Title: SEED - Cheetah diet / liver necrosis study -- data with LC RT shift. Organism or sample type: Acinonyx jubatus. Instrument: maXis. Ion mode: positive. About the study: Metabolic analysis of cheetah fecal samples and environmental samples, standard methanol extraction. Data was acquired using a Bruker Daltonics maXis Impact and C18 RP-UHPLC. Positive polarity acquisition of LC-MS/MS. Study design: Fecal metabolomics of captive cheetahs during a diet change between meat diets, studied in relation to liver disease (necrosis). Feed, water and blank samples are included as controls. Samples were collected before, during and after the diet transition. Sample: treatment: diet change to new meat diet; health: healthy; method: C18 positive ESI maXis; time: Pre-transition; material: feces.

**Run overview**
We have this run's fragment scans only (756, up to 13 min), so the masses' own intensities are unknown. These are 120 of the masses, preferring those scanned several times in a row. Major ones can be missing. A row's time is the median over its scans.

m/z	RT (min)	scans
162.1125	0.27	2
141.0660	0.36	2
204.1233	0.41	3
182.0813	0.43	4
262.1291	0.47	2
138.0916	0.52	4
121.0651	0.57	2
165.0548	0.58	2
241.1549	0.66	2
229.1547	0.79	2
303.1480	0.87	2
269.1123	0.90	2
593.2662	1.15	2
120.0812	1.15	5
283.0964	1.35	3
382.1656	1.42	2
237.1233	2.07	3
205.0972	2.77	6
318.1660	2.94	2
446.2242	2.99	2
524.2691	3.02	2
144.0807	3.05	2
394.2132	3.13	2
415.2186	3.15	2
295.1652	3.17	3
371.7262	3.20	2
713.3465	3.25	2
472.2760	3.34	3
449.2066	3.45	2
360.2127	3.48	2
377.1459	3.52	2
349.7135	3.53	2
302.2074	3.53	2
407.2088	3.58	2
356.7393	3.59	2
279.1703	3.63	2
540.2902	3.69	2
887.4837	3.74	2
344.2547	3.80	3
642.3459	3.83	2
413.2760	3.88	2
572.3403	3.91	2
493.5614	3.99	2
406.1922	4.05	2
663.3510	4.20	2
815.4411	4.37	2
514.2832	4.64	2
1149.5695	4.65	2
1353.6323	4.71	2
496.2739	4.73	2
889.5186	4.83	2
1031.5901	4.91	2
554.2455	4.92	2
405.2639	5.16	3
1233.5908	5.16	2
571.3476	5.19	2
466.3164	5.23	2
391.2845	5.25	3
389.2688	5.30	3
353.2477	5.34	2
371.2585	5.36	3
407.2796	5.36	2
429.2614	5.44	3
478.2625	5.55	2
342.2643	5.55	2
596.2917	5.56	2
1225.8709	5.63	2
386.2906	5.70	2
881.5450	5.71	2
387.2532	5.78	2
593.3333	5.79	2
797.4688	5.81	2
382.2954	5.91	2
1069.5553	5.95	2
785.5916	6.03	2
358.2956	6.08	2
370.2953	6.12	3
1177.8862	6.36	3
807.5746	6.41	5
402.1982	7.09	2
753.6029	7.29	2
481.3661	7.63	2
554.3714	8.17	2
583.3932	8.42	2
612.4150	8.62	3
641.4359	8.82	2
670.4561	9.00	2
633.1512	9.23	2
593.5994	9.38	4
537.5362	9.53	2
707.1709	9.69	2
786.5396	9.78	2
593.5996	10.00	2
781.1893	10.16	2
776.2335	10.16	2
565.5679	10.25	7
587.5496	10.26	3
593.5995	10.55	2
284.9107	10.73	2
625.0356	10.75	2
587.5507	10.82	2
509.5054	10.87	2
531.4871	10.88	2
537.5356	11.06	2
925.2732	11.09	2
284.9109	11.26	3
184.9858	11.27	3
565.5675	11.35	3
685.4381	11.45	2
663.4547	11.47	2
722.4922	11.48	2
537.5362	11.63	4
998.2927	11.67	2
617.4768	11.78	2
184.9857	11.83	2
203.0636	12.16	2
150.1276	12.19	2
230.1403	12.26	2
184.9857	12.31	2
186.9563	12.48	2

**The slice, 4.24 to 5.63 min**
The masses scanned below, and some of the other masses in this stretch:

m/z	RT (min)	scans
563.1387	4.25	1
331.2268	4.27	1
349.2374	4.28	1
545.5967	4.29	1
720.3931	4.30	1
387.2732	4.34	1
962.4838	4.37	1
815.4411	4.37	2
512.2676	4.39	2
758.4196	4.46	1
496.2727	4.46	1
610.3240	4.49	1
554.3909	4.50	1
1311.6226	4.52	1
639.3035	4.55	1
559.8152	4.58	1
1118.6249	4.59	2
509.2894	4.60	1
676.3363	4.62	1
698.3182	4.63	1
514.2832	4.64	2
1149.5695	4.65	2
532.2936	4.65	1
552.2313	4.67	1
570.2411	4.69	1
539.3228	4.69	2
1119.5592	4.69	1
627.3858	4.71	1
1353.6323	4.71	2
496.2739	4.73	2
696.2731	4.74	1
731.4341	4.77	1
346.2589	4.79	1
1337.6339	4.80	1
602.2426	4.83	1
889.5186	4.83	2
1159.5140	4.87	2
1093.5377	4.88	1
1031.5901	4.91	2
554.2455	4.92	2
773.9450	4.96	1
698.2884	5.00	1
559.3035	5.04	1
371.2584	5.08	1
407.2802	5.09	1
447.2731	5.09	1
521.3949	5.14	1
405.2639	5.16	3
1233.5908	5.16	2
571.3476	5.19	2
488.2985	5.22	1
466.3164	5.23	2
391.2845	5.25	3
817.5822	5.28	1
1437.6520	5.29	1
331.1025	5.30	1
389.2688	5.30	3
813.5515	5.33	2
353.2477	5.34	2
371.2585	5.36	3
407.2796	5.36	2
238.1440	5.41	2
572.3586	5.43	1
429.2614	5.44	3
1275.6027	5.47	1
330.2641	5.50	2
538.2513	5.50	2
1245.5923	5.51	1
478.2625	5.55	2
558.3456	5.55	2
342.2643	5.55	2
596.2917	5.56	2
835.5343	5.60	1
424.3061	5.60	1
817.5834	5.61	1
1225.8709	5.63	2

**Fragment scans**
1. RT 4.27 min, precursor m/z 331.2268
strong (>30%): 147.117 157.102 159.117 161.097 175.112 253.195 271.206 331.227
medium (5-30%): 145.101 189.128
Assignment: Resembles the [M+H-H2O]+ spectrum of 7-hydroxy-1,4a-dimethyl-9-oxo-7-propan-2-yl-2,3,4,4b,5,6,10,10a-octahydrophenanthrene-1-carboxylic acid (CC(C)C1(O)C=C2C(=O)CC3C(C)(C(=O)O)CCCC3(C)C2CC1, m/z 317.2111); the precursor differs by +CH2. That gives C21H31O3+. The link is tentative.
Fragment ions: 331.227: C21H31O3+ (precursor) | 271.206: C19H27O+ | 253.195: C19H25+ | 189.128: C13H17O+ | 175.112: C12H15O+ | 161.097: C11H13O+ | 159.117: C12H15+ | 157.102: C12H13+ | 147.117: C11H15+ | 145.101: C11H13+

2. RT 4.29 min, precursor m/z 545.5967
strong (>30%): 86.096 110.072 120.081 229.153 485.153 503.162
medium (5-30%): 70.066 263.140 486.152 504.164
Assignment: Small ions: 120.081 C8H10N+, 110.072 C5H8N3+. Commonly read as 120.081 (phenylalanine immonium), 110.072 (histidine immonium), though other structures fit. Formula: undetermined. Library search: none.

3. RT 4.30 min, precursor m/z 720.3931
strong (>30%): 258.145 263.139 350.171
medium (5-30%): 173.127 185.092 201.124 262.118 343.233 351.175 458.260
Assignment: Ion C34H54N7O10+, likely [M+H]+ of C34H53N7O10; structure open. (p = 0.94).
Fragment ions: 350.171: C17H24N3O5+ | 343.233: C14H29N7O3+• | 263.139: C14H19N2O3+ | 262.118: C13H16N3O3+ | 258.145: C11H20N3O4+ | 201.124: C9H17N2O3+ | 185.092: C8H13N2O3+

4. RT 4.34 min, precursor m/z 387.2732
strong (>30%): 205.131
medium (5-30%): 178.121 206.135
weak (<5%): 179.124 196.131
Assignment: The ion is C20H36N4NaO2+. (p = 0.98).
Fragment ions: 205.131: C10H18N2NaO+ | 178.121: C9H17NNaO+

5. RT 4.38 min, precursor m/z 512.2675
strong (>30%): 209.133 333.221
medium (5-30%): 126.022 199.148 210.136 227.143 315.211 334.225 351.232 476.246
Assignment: The ion is C26H42NO7S+. (p = 0.99).
Fragment ions: 476.246: C26H38NO5S+ | 351.232: C24H31O2+ | 333.221: C24H29O+ | 315.211: C24H27+ | 227.143: C16H19O+ | 209.133: C16H17+ | 199.148: C15H19+ | 126.022: C2H8NO3S+

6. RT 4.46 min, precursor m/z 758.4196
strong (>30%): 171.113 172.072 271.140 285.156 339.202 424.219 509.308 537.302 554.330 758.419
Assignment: Ion C36H56N9O9+, likely [M+H]+ of C36H55N9O9; structure open. (p = 0.95).
Fragment ions: 758.419: C36H56N9O9+ (precursor) | 554.330: C25H44N7O7+ | 509.308: C24H41N6O6+ | 424.219: C19H30N5O6+ | 339.202: C15H31O8+ | 271.140: C11H19N4O4+ | 172.072: C6H10N3O3+ | 171.113: C8H15N2O2+

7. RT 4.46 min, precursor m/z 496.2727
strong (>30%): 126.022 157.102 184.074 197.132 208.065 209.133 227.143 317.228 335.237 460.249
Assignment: Formula: undetermined. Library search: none.

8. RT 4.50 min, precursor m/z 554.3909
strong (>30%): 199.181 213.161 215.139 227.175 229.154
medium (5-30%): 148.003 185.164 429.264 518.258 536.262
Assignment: Tentative composition C28H52N5O6+. (p = 0.52).
Fragment ions: 229.154: C11H21N2O3+ | 227.175: C12H23N2O2+ | 215.139: C10H19N2O3+ | 213.161: C11H21N2O2+ | 199.181: C11H23N2O+

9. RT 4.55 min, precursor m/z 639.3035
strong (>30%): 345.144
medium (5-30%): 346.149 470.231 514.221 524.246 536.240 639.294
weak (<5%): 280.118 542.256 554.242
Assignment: Ion C33H43N4O9+, likely [M+H]+ of C33H42N4O9; structure open. (p = 0.73). Class: Tetrapyrroles and derivatives.
Fragment ions: 536.240: C29H34N3O7+ | 345.144: C18H21N2O5+ | 280.118: C14H18NO5+

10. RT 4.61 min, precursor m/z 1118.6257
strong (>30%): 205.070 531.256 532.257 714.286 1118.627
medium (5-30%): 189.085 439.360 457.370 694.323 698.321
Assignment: Formula: undetermined. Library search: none.

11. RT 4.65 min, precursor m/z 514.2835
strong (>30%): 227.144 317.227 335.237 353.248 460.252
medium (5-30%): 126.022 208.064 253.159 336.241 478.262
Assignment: Likely 7-oxo-taurodeoxycholate, CC(CCC(=O)NCCS(=O)(=O)O)C1CCC2C3C(=O)CC4CC(O)CCC4(C)C3CC(O)C12C (C26H43NO7S, [M+H]+). (p = 0.70).
Fragment ions: 478.262: C26H40NO5S+ | 460.252: C26H38NO4S+ | 353.248: C24H33O2+ | 335.237: C24H31O+ | 317.227: C24H29+ | 253.159: C18H21O+ | 227.144: C16H19O+ | 208.064: C7H14NO4S+ (*C(C)CCC(=O)NCCS(=O)(=O)O) | 126.022: C2H8NO3S+
Ranked candidates for C26H43NO7S [M+H]+: 7-oxo-taurodeoxycholate, CC(CCC(=O)NCCS(=O)(=O)O)C1CCC2C3C(=O)CC4CC(O)CCC4(C)C3CC(O)C12C, p=0.70 | something else, p=0.30

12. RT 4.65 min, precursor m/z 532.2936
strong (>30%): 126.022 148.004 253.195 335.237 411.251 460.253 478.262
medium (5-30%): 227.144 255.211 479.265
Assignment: Tentative composition C26H46NO8S+. (p = 0.57).
Fragment ions: 478.262: C26H40NO5S+ | 460.253: C26H38NO4S+ | 335.237: C24H31O+ | 255.211: C19H27+ | 253.195: C19H25+ | 227.144: C16H19O+ | 126.022: C2H8NO3S+

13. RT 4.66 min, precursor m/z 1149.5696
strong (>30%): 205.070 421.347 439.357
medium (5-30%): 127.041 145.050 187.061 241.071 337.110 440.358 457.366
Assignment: [M+H]+ of C55H88O25; a weak lead is CC(=O)OC1C(OC2OC(C)C(O)C(O)C2O)C(C)(C)CC2C3=CCC4C5(C)CCC(OC6OC(C(=O)O)C(O)C(OC7OC(CO)C(O)C7O)C6OC6OC(CO)C(O)C(O)C6O)C(C)(C)C5CCC4(C)C3(C)CC(O)C21CO or something close to it. (p = 0.51).
Fragment ions: 439.357: C30H47O2+ | 421.347: C30H45O+ | 241.071: C11H13O6+ | 205.070: C8H13O6+ | 187.061: C8H11O5+ | 145.050: C6H9O4+

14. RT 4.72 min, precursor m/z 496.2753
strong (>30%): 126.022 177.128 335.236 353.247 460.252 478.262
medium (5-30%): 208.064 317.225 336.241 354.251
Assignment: Comes out with scan 11, and together they fit one molecule, C26H43NO7S, as [M+H]+ there and [M+H-H2O]+ here. Going by this scan only: Formula: undetermined. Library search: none.

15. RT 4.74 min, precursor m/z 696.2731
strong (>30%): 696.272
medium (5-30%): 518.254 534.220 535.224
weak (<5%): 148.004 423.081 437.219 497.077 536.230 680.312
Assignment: Mass differences fit C6H10O5 to 534.220. Formula: undetermined. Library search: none.

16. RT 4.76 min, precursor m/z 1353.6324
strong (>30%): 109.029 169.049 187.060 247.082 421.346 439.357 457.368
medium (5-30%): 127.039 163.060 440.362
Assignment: Ion C63H101O31+, likely [M+H]+ of C63H100O31; structure open. (p = 0.89). Class: Organooxygen compounds.
Fragment ions: 457.368: C30H49O3+ | 439.357: C30H47O2+ | 421.346: C30H45O+ | 247.082: C10H15O7+ | 187.060: C8H11O5+ | 169.049: C8H9O4+ | 163.060: C6H11O5+ | 127.039: C6H7O3+ | 109.029: C6H5O2+
Ranked candidates for C63H100O31 [M+H]+: CC(=O)OCC1OC(OC2C(O)COC(OC3C(O)C(C)(C)CC4C5=CCC6C7(C)CCC(OC8OC(C(=O)O)C(O)C(O)C8OC8OC(CO)C(O)C(O)C8OC8OC(CO)C(O)C(O)C8O)C(C)(CO)C7CCC6(C)C5(C)CCC43C)C2O)C(O)C(O)C1OC(C)=O (in silico), p=0.07 | CC(=O)OCC1OC(OC2C(O)COC(OC3C(O)C(C)(C)CC4C5=CCC6C7(C)CCC(OC8OC(C(=O)O)C(O)C(O)C8OC8OC(CO)C(O)C(O)C8OC8OC(CO)C(O)C(O)C8O)C(C)(CO)C7CCC6(C)C5(C)CCC43C)C2O)C(O)C(OC(C)=O)C1O (in silico), p=0.05 | something else, p=0.88

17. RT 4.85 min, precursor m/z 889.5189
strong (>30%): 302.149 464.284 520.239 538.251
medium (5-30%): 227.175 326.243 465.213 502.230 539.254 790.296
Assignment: [M+H]+ of C47H68N8O9; a weak lead is CC(C)CC(N)C(=O)NC(CC(C)C)C(=O)NC(C(=O)NC(C(=O)NC(Cc1ccc(O)cc1)C(=O)N1CCCC1C(=O)NC(Cc1c[nH]c2ccccc12)C(=O)O)C(C)C)C(C)C or something close to it. (p = 0.60). Class: Polypeptides. A better scan would help confirm this.
Fragment ions: 538.251: C24H36N5O9+ | 520.239: C22H32N8O7+• | 502.230: C24H32N5O7+ | 464.284: C18H38N7O7+ | 326.243: C17H32N3O3+ | 302.149: C14H18N6O2+• | 227.175: C12H23N2O2+

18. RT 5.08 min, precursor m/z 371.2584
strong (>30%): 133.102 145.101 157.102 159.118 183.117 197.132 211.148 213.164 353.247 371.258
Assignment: Ion C24H35O3+, likely [M+H-2H2O]+ of C24H38O5; structure open. (p = 0.88).
Fragment ions: 371.258: C24H35O3+ (precursor) | 213.164: C16H21+ | 211.148: C16H19+ | 197.132: C15H17+ | 183.117: C14H15+ | 159.118: C12H15+ | 157.102: C12H13+ | 145.101: C11H13+ | 133.102: C10H13+

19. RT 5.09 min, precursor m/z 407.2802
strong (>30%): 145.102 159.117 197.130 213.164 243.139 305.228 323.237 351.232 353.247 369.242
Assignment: Comes out with scan 18, and together they fit one molecule, C24H38O5, as [M+H-2H2O]+ there and [M+H]+ here. So this ion is probably C24H39O5+.

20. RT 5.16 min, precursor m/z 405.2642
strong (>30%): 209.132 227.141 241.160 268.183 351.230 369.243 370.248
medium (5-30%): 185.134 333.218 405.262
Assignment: Ion C24H37O5+, likely [M+H]+ of C24H36O5; structure open. (p = 0.90). Class: Steroids and steroid derivatives.
Fragment ions: 405.262: C24H37O5+ (precursor) | 369.243: C24H33O3+ | 268.183: C19H24O+• | 209.132: C16H17+ | 185.134: C14H17+
Ranked candidates for C24H36O5 [M+H]+: 7alpha,12alpha-dihydroxy-3-oxochol-4-en-24-oate, CC(CCC(=O)O)C1CCC2C3C(O)CC4=CC(=O)CCC4(C)C3CC(O)C12C, p=0.44 | 3alpha,12alpha-Dihydroxy-6-oxo-5beta-chol-7-en-24-oic Acid, CC(CCC(=O)O)C1CCC2C3=CC(=O)C4CC(O)CCC4(C)C3CC(O)C21C, p=0.16 | something else, p=0.40

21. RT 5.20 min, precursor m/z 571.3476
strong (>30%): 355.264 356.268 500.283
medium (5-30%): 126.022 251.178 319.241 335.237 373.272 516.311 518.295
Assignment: The ion is C30H51O10+. A better scan would help confirm this. Much of the strong signal is not assigned to this ion.

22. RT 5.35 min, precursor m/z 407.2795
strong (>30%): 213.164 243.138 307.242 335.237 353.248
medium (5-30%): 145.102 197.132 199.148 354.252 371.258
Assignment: [M+H]+ of 3-alpha-7-beta-12-keto (C24H38O5); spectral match. CC(CCC(=O)O)C1CCC2C3C(O)CC4CC(O)CCC4(C)C3CC(=O)C12C.
Fragment ions: 371.258: C24H35O3+ | 353.248: C24H33O2+ | 335.237: C24H31O+ | 307.242: C23H31+ | 213.164: C16H21+ | 199.148: C15H19+ | 197.132: C15H17+ | 145.102: C11H13+

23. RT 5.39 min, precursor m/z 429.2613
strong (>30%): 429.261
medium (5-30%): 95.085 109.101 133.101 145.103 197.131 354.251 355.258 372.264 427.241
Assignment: Comes out with scan 22, and the two masses fit one molecule, C24H38O5, as [M+H]+ there and [M+Na]+ here. So this ion is probably C24H38NaO5+.

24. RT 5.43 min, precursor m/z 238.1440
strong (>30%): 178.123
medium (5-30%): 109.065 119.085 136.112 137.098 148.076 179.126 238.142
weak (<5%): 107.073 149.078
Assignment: Ion C13H20NO3+, likely [M+H]+ of C13H19NO3; structure open. (p = 0.86).
Fragment ions: 238.142: C13H20NO3+ (precursor) | 178.123: C11H16NO+ | 148.076: C9H10NO+ | 136.112: C9H14N+ | 119.085: C9H11+ | 109.065: C7H9O+

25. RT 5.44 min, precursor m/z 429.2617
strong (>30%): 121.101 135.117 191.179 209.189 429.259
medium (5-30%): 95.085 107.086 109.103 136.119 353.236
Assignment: Elutes with scan 22, and the two masses fit one molecule, C24H38O5, as [M+H]+ there and [M+Na]+ here. That would make the ion C24H38NaO5+.
Fragment ions: 429.259: C24H38NaO5+ (precursor) | 191.179: C14H23+ | 135.117: C10H15+ | 121.101: C9H13+ | 107.086: C8H11+ | 95.085: C7H11+
Ranked candidates for C24H38O5 [M+Na]+: 3-alpha-7-beta-12-keto, CC(CCC(=O)O)C1CCC2C3C(O)CC4CC(O)CCC4(C)C3CC(=O)C12C, p=0.05 | 3alpha,9alpha-Dihydroxy-11-oxo-5beta-cholan-24-oic Acid, CC(CCC(=O)O)C1CCC2C3CCC4CC(O)CCC4(C)C3(O)C(=O)CC12C, p=0.04 | CC(CCC(=O)O)C1CCC2C3C(O)CC4CC(O)CCC4(C)C3C(=O)CC12C, p=0.03 | something else, p=0.88

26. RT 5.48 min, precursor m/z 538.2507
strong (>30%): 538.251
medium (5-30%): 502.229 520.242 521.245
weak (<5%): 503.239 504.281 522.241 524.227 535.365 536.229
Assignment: Tentative composition C30H34F2N3O4+. A better scan would help confirm this. (p = 0.70).
Fragment ions: 538.251: C30H34F2N3O4+ (precursor) | 520.242: C30H32F2N3O3+ | 503.239: C30H31F2N3O2+•
Ranked candidates for C30H33F2N3O4 [M+H]+: CC(C)(O)c1ccc(CN2CCC(c3ccc4ncc(C5CCC(=O)NC5=O)cc4c3F)C(C)(O)C2)cc1F, p=0.14 | Cc1cccc(C(F)F)c1Oc1ccc(C(C)(C)O)cc1-c1cn(C)c(=O)c2[nH]c(C(=O)NC(C)(C)C)cc12, p=0.04 | something else, p=0.82

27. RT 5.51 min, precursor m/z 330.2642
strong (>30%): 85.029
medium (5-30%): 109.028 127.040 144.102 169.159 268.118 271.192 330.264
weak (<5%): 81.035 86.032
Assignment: Probably CAR 11:0, C18H35NO4, as [M+H]+. (p = 0.82).
Fragment ions: 330.264: C18H36NO4+ (precursor) | 169.159: C11H21O+ | 144.102: C7H14NO2+ | 127.040: C6H7O3+ | 109.028: C6H5O2+ | 85.029: C4H5O2+

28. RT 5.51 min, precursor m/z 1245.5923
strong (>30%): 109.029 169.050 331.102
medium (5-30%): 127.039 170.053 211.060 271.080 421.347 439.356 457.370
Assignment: [M+H]+ of C60H92O27; a weak lead is Soyasaponin Ah, CC(=O)OCC1OC(OC2C(O)COC(OC3C(O)C(C)(C)CC4C5=CCC6C7(C)CCC(OC8OC(C(=O)O)C(O)C(O)C8OC8OCC(O)C(O)C8O)C(C)(CO)C7CCC6(C)C5(C)CCC43C)C2O)C(OC(C)=O)C(OC(C)=O)C1OC(C)=O or something close to it. (p = 0.69).
Fragment ions: 421.347: C30H45O+ | 331.102: C14H19O9+ | 211.060: C10H11O5+ | 169.050: C8H9O4+ | 127.039: C6H7O3+ | 109.029: C6H5O2+

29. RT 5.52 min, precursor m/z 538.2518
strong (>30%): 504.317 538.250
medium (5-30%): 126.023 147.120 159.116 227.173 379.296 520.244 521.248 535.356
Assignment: Tentative composition C30H34F2N3O4+. A better scan would help confirm this.

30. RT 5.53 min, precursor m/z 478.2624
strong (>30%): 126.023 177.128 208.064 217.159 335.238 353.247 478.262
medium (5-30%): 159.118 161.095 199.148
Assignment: Ion C26H40NO5S+, likely [M+H]+ of C26H39NO5S; structure open. (p = 0.86).
Fragment ions: 478.262: C26H40NO5S+ (precursor) | 353.247: C24H33O2+ | 335.238: C24H31O+ | 217.159: C15H21O+ | 208.064: C7H14NO4S+ | 199.148: C15H19+ | 177.128: C12H17O+ | 159.118: C12H15+ | 126.023: C2H8NO3S+
Ranked candidates: CC(CCC(=O)NCCS(=O)(=O)O)C1CCC2C3C=CC4=CC(=O)CCC4(C)C3CCC12C as [M+H]+ (in silico), p=0.19 | CC(CCC(=O)NCCS(=O)(=O)O)C1CCC2C3C(O)CC4=CC(=O)CCC4(C)C3CCC12C as [M+H-H2O]+, p=0.06 | something else, p=0.75

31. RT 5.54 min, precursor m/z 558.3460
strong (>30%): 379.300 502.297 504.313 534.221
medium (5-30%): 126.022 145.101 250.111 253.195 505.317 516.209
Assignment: Ion C29H52NO7S+, likely [M+H]+ of C29H51NO7S; structure open. (p = 0.90).
Fragment ions: 502.297: C26H46O7S+• | 379.300: C27H39O+ | 253.195: C19H25+ | 250.111: C10H20NO4S+ | 145.101: C11H13+ | 126.022: C2H8NO3S+
Ranked candidates for C29H51NO7S [M+H]+: CC(CCCC(C)C1CCC2C3C(O)CC4CC(O)CCC4(C)C3CC(O)C12C)C(=O)NCCS(=O)(=O)O, p=0.44 | something else, p=0.56

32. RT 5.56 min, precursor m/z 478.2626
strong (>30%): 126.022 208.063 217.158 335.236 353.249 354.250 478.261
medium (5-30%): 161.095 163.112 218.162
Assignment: Ion C26H40NO5S+, likely [M+H]+ of C26H39NO5S; structure open.

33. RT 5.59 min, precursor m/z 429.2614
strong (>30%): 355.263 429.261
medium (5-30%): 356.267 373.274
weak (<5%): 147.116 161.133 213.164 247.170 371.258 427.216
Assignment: This mass peaks at the same time as that of scan 22, and together they fit one molecule, C24H38O5, as [M+H]+ there and [M+Na]+ here. Without that clue: [M+Na]+ of C24H38O5; a weak lead is 3-Dehydrocholic acid, CC(CCC(=O)O)C1CCC2C3C(O)CC4CC(=O)CCC4(C)C3CC(O)C12C or something close to it. (p = 0.64).
Fragment ions: 429.261: C24H38NaO5+ (precursor) | 371.258: C24H35O3+ | 355.263: C24H35O2+ | 247.170: C16H23O2+ | 213.164: C16H21+ | 161.133: C12H17+ | 147.116: C11H15+
Ranked candidates for C24H38O5 [M+Na]+: 3-Dehydrocholic acid, CC(CCC(=O)O)C1CCC2C3C(O)CC4CC(=O)CCC4(C)C3CC(O)C12C, p=0.40 | CC(CCC(=O)O)C1CCC2C3CCC4CC(O)CC(=O)C4(C)C3CC(O)C12C, p=0.04 | CC(CCC(=O)O)C1CC(O)C2=C3CCC4CC(O)CCC4(C)C3CC(O)C21C, p=0.03 | something else, p=0.53

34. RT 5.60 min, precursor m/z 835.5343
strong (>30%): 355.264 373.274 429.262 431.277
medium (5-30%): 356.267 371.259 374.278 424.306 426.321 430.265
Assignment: [2M+Na]+ of C24H38O5; a weak lead is 3-Dehydrocholic acid, CC(CCC(=O)O)C1CCC2C3C(O)CC4CC(=O)CCC4(C)C3CC(O)C12C or something close to it. Another ion of the same compound would help confirm this. (p = 0.59).
Fragment ions: 431.277: C24H40NaO5+ | 429.262: C24H38NaO5+ | 373.274: C24H37O3+ | 371.259: C24H35O3+ | 355.264: C24H35O2+

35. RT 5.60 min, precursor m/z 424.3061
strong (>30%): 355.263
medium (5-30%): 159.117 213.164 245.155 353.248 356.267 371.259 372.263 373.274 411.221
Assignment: Elutes with scan 34, and together they fit one molecule, C24H38O5, as [2M+Na]+ there and [M+NH4]+ here. So this ion is probably C24H42NO5+.

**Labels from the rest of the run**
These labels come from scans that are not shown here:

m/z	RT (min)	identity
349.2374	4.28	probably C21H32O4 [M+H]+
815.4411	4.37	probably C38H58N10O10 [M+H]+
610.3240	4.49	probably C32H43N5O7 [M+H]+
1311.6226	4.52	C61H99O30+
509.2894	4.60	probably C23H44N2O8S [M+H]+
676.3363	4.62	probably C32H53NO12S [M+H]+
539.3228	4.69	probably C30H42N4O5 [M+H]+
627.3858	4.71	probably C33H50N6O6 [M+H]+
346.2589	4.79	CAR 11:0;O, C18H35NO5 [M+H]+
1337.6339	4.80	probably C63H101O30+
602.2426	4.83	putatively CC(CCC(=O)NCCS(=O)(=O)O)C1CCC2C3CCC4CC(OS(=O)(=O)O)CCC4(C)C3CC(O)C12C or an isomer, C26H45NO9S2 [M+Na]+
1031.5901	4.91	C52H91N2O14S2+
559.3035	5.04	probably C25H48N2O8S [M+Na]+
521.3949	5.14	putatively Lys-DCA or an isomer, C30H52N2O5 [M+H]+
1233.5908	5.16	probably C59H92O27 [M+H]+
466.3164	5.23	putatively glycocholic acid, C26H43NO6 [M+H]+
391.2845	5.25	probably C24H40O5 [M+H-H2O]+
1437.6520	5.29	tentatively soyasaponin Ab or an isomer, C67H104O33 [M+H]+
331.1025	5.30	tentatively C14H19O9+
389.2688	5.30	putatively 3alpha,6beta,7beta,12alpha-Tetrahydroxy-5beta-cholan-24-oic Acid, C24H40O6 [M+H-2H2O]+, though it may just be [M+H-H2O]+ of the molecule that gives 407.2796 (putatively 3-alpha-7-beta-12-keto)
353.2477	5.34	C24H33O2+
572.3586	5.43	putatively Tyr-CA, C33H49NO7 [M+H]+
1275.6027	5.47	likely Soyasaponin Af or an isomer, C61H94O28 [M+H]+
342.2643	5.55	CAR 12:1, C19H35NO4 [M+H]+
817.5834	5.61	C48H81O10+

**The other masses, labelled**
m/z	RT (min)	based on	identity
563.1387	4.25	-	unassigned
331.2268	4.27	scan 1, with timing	probably [M+H-H2O]+ of the molecule that gives 349.2374 (C21H32O4)
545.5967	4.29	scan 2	unassigned
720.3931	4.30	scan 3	probably C34H53N7O10 [M+H]+
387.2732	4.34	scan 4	C20H36N4NaO2+
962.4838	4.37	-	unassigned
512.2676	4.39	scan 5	C26H42NO7S+
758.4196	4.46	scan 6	probably C36H55N9O9 [M+H]+
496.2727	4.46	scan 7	unassigned
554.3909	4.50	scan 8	tentatively C28H52N5O6+
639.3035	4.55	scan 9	probably C33H42N4O9 [M+H]+
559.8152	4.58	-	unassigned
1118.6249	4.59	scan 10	unassigned
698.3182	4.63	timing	probably [M+Na]+ of the molecule that gives 676.3363 (C32H53NO12S)
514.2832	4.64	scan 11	likely 7-oxo-taurodeoxycholate, C26H43NO7S [M+H]+
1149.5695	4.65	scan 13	tentatively CC(=O)OC1C(OC2OC(C)C(O)C(O)C2O)C(C)(C)CC2C3=CCC4C5(C)CCC(OC6OC(C(=O)O)C(O)C(OC7OC(CO)C(O)C7O)C6OC6OC(CO)C(O)C(O)C6O)C(C)(C)C5CCC4(C)C3(C)CC(O)C21CO or an isomer, C55H88O25 [M+H]+
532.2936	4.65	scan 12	tentatively C26H46NO8S+
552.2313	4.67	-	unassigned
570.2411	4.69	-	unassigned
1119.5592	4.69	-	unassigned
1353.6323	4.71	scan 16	probably C63H100O31 [M+H]+
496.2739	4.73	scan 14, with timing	probably [M+H-H2O]+ of the molecule that gives 514.2832 (likely 7-oxo-taurodeoxycholate)
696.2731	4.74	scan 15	unassigned
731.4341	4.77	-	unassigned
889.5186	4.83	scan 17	tentatively CC(C)CC(N)C(=O)NC(CC(C)C)C(=O)NC(C(=O)NC(C(=O)NC(Cc1ccc(O)cc1)C(=O)N1CCCC1C(=O)NC(Cc1c[nH]c2ccccc12)C(=O)O)C(C)C)C(C)C or an isomer, C47H68N8O9 [M+H]+
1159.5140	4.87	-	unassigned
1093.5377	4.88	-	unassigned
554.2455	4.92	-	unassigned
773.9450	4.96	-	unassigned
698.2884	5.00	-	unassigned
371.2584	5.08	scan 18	probably C24H38O5 [M+H-2H2O]+
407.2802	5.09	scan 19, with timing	probably [M+H]+ of the molecule that gives 371.2584 (C24H38O5)
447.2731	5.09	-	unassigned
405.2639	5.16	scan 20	probably C24H36O5 [M+H]+
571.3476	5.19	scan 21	probably C30H51O10+ (the spectrum may be mixed)
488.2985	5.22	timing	probably [M+Na]+ of the molecule that gives 466.3164 (putatively glycocholic acid)
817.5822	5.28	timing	probably [2M+H]+ of the molecule that gives 391.2845 (C24H40O5)
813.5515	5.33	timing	probably [2M+H]+ of the molecule that gives 407.2796 (putatively 3-alpha-7-beta-12-keto)
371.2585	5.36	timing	probably [M+H-2H2O]+ of the molecule that gives 407.2796 (putatively 3-alpha-7-beta-12-keto)
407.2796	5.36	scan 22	putatively 3-alpha-7-beta-12-keto, C24H38O5 [M+H]+
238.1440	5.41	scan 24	probably C13H19NO3 [M+H]+
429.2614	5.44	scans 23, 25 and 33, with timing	tentatively 3-Dehydrocholic acid or an isomer, C24H38O5 [M+Na]+, though it may just be [M+Na]+ of the molecule that gives 407.2796 (putatively 3-alpha-7-beta-12-keto)
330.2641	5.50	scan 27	likely CAR 11:0, C18H35NO4 [M+H]+
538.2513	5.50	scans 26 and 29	tentatively C30H34F2N3O4+
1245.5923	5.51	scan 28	tentatively Soyasaponin Ah or an isomer, C60H92O27 [M+H]+
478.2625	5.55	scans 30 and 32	probably C26H39NO5S [M+H]+
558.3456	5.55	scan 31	probably C29H51NO7S [M+H]+
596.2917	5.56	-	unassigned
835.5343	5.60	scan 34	tentatively 3-Dehydrocholic acid or an isomer, C24H38O5 [2M+Na]+
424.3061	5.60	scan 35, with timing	probably [M+NH4]+ of the molecule that gives 835.5343 (tentatively 3-Dehydrocholic acid or an isomer)
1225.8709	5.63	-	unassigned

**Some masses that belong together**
- At 4.28 min, 2 masses probably come from one molecule, C21H32O4: 349.2374 [M+H]+ and 331.2268 [M+H-H2O]+.
- At 4.62 min, 2 masses probably come from one molecule, C32H53NO12S: 676.3363 [M+H]+ and 698.3182 [M+Na]+.
- At 4.64 min, 2 masses probably come from one molecule, likely 7-oxo-taurodeoxycholate (C26H43NO7S): 514.2832 [M+H]+ and 496.2739 [M+H-H2O]+.
- At 5.08 min, 2 masses probably come from one molecule, C24H38O5: 371.2584 [M+H-2H2O]+ and 407.2802 [M+H]+.
- At 5.23 min, 2 masses probably come from one molecule, putatively glycocholic acid (C26H43NO6): 466.3164 [M+H]+ and 488.2985 [M+Na]+.
- At 5.25 min, 2 masses probably come from one molecule, C24H40O5: 391.2845 [M+H-H2O]+ and 817.5822 [2M+H]+.
- At 5.36 min, 3 masses probably come from one molecule, putatively 3-alpha-7-beta-12-keto (C24H38O5): 407.2796 [M+H]+, 371.2585 [M+H-2H2O]+ and 813.5515 [2M+H]+.
- At 5.60 min, 2 masses probably come from one molecule, tentatively 3-Dehydrocholic acid or an isomer (C24H38O5): 835.5343 [2M+Na]+ and 424.3061 [M+NH4]+.